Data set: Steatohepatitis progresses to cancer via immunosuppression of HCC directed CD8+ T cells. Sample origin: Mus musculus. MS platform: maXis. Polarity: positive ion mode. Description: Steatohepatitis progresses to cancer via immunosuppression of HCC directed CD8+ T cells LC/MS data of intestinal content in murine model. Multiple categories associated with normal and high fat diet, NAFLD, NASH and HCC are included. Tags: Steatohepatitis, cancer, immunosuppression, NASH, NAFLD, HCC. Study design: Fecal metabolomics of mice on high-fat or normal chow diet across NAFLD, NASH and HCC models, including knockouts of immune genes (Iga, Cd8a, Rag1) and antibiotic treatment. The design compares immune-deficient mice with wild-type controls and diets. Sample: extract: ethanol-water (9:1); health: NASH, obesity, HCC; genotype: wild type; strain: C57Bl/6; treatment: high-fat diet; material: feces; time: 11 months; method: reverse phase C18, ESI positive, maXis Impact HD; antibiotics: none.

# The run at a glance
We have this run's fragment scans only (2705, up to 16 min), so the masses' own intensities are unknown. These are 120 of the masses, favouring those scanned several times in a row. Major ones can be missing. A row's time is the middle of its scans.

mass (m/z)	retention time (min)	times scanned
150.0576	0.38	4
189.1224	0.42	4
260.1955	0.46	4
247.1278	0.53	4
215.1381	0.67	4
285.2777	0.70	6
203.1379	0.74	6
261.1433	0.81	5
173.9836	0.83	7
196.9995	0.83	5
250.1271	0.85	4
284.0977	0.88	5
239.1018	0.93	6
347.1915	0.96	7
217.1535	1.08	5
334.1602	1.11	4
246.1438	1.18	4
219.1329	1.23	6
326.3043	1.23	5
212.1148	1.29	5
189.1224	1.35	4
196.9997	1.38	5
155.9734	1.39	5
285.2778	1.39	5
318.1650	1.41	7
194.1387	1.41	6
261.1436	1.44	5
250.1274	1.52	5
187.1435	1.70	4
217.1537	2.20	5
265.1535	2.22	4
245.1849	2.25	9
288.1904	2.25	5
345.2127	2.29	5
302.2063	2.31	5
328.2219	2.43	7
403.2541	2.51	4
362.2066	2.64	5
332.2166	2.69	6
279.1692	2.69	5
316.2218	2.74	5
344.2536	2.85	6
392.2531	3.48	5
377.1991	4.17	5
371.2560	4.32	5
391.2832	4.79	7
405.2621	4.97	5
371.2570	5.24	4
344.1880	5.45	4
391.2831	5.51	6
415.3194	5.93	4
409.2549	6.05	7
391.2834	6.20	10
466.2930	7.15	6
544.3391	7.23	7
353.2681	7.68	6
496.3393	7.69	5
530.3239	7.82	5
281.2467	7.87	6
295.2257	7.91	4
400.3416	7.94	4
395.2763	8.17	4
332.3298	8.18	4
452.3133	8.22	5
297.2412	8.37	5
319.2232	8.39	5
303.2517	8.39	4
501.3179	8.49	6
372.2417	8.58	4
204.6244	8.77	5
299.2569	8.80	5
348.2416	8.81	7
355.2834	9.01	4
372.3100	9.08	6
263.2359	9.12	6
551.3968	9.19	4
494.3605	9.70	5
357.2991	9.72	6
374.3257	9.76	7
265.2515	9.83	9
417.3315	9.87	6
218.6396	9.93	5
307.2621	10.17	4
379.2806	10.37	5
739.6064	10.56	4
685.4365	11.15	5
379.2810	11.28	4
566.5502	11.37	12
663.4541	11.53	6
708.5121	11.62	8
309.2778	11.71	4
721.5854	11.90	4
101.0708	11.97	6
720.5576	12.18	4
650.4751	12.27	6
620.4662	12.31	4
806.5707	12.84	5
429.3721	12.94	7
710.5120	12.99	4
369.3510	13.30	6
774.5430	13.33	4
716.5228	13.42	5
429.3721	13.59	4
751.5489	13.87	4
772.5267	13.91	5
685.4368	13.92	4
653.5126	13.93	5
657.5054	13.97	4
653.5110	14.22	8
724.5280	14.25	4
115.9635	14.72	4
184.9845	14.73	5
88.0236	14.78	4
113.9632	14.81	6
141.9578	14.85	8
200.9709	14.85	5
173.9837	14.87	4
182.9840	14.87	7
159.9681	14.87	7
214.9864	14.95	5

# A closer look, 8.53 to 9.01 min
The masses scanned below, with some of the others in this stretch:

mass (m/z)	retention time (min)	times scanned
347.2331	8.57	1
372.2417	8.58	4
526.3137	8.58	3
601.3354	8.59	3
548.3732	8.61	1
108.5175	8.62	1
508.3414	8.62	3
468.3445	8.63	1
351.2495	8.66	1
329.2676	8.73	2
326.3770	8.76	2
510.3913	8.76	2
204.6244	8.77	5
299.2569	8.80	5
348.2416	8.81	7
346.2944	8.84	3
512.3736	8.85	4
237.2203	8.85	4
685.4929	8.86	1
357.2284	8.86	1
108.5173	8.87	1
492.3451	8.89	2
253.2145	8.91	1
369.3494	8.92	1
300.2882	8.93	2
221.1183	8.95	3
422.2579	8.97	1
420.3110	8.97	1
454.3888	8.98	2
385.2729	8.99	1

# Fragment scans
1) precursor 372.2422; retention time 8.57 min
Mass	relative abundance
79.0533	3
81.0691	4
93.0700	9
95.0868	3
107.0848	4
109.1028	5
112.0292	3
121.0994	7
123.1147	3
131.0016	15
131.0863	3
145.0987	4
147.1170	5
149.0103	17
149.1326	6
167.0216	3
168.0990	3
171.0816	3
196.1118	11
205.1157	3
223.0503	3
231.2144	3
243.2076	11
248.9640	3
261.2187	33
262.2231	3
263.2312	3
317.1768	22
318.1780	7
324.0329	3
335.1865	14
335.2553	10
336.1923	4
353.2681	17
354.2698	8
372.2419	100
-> Low-mass fragments fit 149.1326 C11H17+, 147.1170 C11H15+, 131.0863 C10H11+, 107.0848 C8H11+, 93.0700 C7H9+. No formula scored well. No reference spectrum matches.

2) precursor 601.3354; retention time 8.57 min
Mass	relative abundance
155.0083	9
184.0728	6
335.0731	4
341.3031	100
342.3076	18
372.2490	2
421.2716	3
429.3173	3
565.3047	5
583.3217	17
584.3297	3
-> Likely the lipid LPI 18:0 (C27H53O12P, [M+H]+).
Peaks: 335.0731: C9H20O11P+ | 341.3031: C21H41O3+ | 583.3217: C27H52O11P+ (loss of H2O)

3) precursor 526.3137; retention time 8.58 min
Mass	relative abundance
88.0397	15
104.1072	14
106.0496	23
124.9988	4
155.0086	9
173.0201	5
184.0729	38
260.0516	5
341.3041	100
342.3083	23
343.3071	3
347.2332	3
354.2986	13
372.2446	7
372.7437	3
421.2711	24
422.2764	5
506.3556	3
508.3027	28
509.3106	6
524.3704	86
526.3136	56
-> Likely the lipid LPS 18:0 (C24H48NO9P, [M+H]+).
Peaks: 88.0397: C3H6NO2+ | 104.1072: C5H14NO+ | 106.0496: C3H8NO3+ | 173.0201: C3H10O6P+ | 184.0729: C5H15NO4P+ | 260.0516: C6H15NO8P+ | 341.3041: C21H41O3+ | 354.2986: C21H40NO3+ | 421.2711: C21H42O6P+ | 508.3027: C24H47NO8P+ (loss of H2O) | 526.3136: C24H49NO9P+ (precursor)

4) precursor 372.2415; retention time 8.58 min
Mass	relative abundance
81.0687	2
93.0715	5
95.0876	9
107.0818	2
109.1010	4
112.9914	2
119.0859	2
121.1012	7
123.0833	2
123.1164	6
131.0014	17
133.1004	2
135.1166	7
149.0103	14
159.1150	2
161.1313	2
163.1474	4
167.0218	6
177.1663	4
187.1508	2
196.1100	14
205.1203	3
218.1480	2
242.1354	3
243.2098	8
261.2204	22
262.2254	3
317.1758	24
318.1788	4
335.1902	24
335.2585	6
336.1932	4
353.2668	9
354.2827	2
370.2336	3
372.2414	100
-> Low-mass fragments fit 163.1474 C12H19+, 135.1166 C10H15+, 133.1004 C10H13+, 123.1164 C9H15+, 121.1012 C9H13+, 119.0859 C9H11+, 109.1010 C8H13+. No formula scored well. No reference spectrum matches.

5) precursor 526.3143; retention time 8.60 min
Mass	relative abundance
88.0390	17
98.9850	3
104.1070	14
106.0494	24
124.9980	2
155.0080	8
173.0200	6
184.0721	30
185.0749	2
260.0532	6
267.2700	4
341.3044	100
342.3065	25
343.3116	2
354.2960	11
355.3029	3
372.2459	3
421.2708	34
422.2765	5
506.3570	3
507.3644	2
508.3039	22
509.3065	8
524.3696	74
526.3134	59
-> Likely the lipid LPS 18:0 (C24H48NO9P, [M+H]+).
Peaks: 88.0390: C3H6NO2+ | 104.1070: C5H14NO+ | 106.0494: C3H8NO3+ | 173.0200: C3H10O6P+ | 184.0721: C5H15NO4P+ | 341.3044: C21H41O3+ | 421.2708: C21H42O6P+ | 508.3039: C24H47NO8P+ (loss of H2O) | 526.3134: C24H49NO9P+ (precursor)

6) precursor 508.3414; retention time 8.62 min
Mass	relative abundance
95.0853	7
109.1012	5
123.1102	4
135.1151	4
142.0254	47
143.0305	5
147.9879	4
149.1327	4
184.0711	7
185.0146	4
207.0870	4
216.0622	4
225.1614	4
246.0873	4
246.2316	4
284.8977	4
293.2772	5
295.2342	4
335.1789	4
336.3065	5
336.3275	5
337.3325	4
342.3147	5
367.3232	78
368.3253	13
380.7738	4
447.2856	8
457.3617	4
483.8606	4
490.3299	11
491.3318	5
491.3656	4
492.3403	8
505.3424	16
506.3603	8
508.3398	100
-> Tentative composition C25H51NO7P+.

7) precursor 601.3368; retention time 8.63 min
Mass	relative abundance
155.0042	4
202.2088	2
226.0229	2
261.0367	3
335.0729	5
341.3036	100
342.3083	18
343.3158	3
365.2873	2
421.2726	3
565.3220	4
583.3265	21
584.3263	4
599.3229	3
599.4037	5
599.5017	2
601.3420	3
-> Likely the lipid LPI 18:0 (C27H53O12P, [M+H]+).
Peaks: 335.0729: C9H20O11P+ | 341.3036: C21H41O3+ | 583.3265: C27H52O11P+ (loss of H2O)

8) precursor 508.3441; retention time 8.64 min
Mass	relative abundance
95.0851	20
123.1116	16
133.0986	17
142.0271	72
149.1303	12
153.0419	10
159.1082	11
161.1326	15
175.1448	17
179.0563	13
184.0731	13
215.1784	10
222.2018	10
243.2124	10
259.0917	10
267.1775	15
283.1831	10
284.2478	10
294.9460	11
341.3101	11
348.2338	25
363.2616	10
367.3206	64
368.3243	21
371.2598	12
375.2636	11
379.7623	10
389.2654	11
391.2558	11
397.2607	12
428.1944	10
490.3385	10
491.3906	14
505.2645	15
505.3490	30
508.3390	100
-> Low-mass fragments fit 161.1326 C12H17+, 95.0851 C7H11+. No formula scored well. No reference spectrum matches.

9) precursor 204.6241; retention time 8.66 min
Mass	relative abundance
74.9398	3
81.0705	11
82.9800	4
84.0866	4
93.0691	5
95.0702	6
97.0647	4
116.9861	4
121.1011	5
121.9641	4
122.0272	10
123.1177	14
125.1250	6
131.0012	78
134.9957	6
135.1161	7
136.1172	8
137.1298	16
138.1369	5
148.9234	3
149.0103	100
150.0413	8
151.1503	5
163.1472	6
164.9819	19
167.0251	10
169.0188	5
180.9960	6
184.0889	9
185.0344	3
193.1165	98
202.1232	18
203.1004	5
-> No formula scored well. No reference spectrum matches.

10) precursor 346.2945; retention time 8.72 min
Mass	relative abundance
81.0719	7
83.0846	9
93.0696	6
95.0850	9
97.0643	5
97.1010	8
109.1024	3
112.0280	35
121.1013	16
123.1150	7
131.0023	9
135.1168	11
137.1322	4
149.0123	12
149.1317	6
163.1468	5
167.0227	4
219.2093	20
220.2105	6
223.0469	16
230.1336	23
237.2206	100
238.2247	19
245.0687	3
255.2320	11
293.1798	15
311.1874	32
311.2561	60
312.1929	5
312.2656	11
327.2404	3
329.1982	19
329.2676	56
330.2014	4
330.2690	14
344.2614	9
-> Likely the lipid MG 16:1 (C19H36O4, [M+NH4]+).
Peaks: 83.0846: C6H11+ | 93.0696: C7H9+ | 95.0850: C7H11+ | 97.0643: C6H9O+ | 97.1010: C7H13+ | 121.1013: C9H13+ | 135.1168: C10H15+ | 149.1317: C11H17+ | 163.1468: C12H19+ | 219.2093: C16H27+ | 237.2206: C16H29O+ | 255.2320: C16H31O2+ (loss of C3H9NO2) | 311.2561: C19H35O3+ (loss of H2O + NH3) | 329.2676: C19H37O4+ (loss of NH3)

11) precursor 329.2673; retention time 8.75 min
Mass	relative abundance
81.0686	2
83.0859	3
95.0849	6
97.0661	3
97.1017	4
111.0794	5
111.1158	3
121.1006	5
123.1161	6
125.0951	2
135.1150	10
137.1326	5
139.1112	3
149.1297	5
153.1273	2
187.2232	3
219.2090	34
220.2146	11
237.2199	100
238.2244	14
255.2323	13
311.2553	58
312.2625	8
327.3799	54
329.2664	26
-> Ion formula C19H37O4+; adduct and structure open.
Peaks: 95.0849: C7H11+ | 111.0794: C7H11O+ | 121.1006: C9H13+ | 123.1161: C9H15+ | 137.1326: C10H17+ | 219.2090: C16H27+ | 237.2199: C16H29O+ (loss of C3H8O3) | 255.2323: C16H31O2+ (loss of C3H6O2) | 311.2553: C19H35O3+ (loss of H2O) | 329.2664: C19H37O4+ (precursor)

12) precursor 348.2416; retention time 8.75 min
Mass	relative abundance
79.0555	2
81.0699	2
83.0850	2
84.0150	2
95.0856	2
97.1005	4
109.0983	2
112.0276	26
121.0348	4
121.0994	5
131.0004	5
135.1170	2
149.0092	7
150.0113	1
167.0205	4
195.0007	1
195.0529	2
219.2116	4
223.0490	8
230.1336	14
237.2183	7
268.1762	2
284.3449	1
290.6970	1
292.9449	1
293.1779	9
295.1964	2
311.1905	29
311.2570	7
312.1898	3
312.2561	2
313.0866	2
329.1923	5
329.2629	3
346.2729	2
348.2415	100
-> Low-mass fragments fit 135.1170 C10H15+, 97.1005 C7H13+, 95.0856 C7H11+, 83.0850 C6H11+, 81.0699 C6H9+. No formula scored well. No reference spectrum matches.

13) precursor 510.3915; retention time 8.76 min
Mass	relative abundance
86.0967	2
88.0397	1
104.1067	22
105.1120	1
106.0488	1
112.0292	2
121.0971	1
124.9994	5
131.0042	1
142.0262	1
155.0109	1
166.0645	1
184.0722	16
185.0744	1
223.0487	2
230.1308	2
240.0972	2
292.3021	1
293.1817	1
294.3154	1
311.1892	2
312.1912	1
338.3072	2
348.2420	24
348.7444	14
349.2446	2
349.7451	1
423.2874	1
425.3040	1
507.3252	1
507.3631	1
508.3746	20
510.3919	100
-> Tentatively the lipid LPC O-18:0 (C26H56NO6P, [M+H]+).
Peaks: 86.0967: C5H12N+ | 104.1067: C5H14NO+ | 106.0488: C3H8NO3+ | 124.9994: C2H6O4P+ | 184.0722: C5H15NO4P+ | 240.0972: C8H19NO5P+ | 510.3919: C26H57NO6P+ (precursor)

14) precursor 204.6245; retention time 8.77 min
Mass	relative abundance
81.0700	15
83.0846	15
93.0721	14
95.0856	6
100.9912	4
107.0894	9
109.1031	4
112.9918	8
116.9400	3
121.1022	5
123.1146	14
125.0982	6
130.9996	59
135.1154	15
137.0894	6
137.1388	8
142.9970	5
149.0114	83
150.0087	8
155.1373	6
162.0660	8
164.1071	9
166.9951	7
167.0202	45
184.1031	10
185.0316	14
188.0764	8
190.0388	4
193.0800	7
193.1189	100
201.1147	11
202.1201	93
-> No formula scored well. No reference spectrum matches.

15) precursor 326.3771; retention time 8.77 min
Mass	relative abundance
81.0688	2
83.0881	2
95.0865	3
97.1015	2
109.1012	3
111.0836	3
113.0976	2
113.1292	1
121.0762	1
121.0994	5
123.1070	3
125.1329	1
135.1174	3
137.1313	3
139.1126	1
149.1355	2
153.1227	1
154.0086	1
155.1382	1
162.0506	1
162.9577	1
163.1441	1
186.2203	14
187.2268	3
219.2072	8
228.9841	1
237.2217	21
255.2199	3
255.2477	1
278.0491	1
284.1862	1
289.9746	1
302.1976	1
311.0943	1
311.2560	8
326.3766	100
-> Ion formula C22H48N+; adduct and structure open. This scan alone may not settle the call.

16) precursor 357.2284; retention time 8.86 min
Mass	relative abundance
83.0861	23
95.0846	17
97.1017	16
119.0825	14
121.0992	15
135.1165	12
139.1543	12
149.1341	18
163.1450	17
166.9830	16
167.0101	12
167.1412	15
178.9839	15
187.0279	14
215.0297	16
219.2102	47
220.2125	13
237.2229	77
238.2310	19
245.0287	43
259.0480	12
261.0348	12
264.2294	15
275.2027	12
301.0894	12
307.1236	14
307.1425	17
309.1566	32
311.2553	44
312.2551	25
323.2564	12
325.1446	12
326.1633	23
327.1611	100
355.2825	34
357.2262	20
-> Low-mass fragments fit 135.1165 C10H15+, 97.1017 C7H13+, 83.0861 C6H11+. No formula scored well. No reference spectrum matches.

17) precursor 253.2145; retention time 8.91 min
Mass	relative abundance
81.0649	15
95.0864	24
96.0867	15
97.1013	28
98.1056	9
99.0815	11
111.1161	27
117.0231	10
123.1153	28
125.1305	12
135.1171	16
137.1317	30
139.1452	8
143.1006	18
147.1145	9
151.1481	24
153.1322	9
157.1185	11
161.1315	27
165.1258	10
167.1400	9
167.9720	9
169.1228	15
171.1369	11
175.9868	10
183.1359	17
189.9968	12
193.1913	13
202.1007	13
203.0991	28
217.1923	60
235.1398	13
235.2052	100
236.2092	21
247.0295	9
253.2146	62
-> Precursor loses H2O to 235.2052, 2 H2O to 217.1923. Low-mass fragments fit 151.1481 C11H19+, 137.1317 C10H17+, 135.1171 C10H15+, 111.1161 C8H15+, 97.1013 C7H13+. No formula scored well. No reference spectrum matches.

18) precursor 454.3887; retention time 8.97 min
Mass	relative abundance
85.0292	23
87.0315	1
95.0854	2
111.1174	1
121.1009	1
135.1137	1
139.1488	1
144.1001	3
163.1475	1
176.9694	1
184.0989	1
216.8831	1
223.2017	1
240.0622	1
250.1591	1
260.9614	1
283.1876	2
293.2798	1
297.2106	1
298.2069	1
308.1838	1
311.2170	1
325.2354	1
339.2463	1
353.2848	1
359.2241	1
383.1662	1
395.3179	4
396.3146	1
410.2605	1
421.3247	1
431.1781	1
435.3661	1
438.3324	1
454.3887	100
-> Lipid: CAR 20:1 (C27H51NO4, [M+H]+).
Peaks: 85.0292: C4H5O2+ | 95.0854: C7H11+ | 163.1475: C12H19+ | 283.1876: C16H27O4+ | 325.2354: C19H33O4+ | 454.3887: C27H52NO4+ (precursor)

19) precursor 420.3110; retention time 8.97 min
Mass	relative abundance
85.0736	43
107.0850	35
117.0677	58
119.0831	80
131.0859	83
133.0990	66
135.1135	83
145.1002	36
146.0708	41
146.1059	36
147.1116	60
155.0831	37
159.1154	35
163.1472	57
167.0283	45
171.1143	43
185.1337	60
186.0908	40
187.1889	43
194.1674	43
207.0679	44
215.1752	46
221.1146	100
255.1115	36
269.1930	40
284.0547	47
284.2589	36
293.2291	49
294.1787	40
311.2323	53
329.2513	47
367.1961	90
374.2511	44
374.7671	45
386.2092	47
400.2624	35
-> Tentative composition C25H42NO4+. Some main peaks are unassigned, so the spectrum may be mixed.

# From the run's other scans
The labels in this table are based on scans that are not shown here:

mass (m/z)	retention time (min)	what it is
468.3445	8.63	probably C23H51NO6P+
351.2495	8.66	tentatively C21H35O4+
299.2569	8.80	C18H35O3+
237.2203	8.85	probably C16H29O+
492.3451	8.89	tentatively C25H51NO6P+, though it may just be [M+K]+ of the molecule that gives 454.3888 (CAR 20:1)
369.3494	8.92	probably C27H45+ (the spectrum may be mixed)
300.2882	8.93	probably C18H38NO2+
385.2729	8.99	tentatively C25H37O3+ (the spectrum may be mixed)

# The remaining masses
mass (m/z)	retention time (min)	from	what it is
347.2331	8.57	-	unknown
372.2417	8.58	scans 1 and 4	unknown
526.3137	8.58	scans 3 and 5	likely LPS 18:0, C24H48NO9P [M+H]+
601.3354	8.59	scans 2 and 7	likely LPI 18:0, C27H53O12P [M+H]+
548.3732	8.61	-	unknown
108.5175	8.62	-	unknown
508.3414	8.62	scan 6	tentatively C25H51NO7P+
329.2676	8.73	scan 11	C19H37O4+
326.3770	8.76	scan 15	probably C22H48N+
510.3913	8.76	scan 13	tentatively LPC O-18:0, C26H56NO6P [M+H]+
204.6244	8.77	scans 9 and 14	unknown
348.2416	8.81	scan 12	unknown
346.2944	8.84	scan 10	likely MG 16:1, C19H36O4 [M+NH4]+
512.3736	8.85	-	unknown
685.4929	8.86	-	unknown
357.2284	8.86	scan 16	unknown
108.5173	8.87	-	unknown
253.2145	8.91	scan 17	unknown
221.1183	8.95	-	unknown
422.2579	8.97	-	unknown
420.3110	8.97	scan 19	tentatively C25H42NO4+ (the spectrum may be mixed)
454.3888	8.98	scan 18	CAR 20:1, C27H51NO4 [M+H]+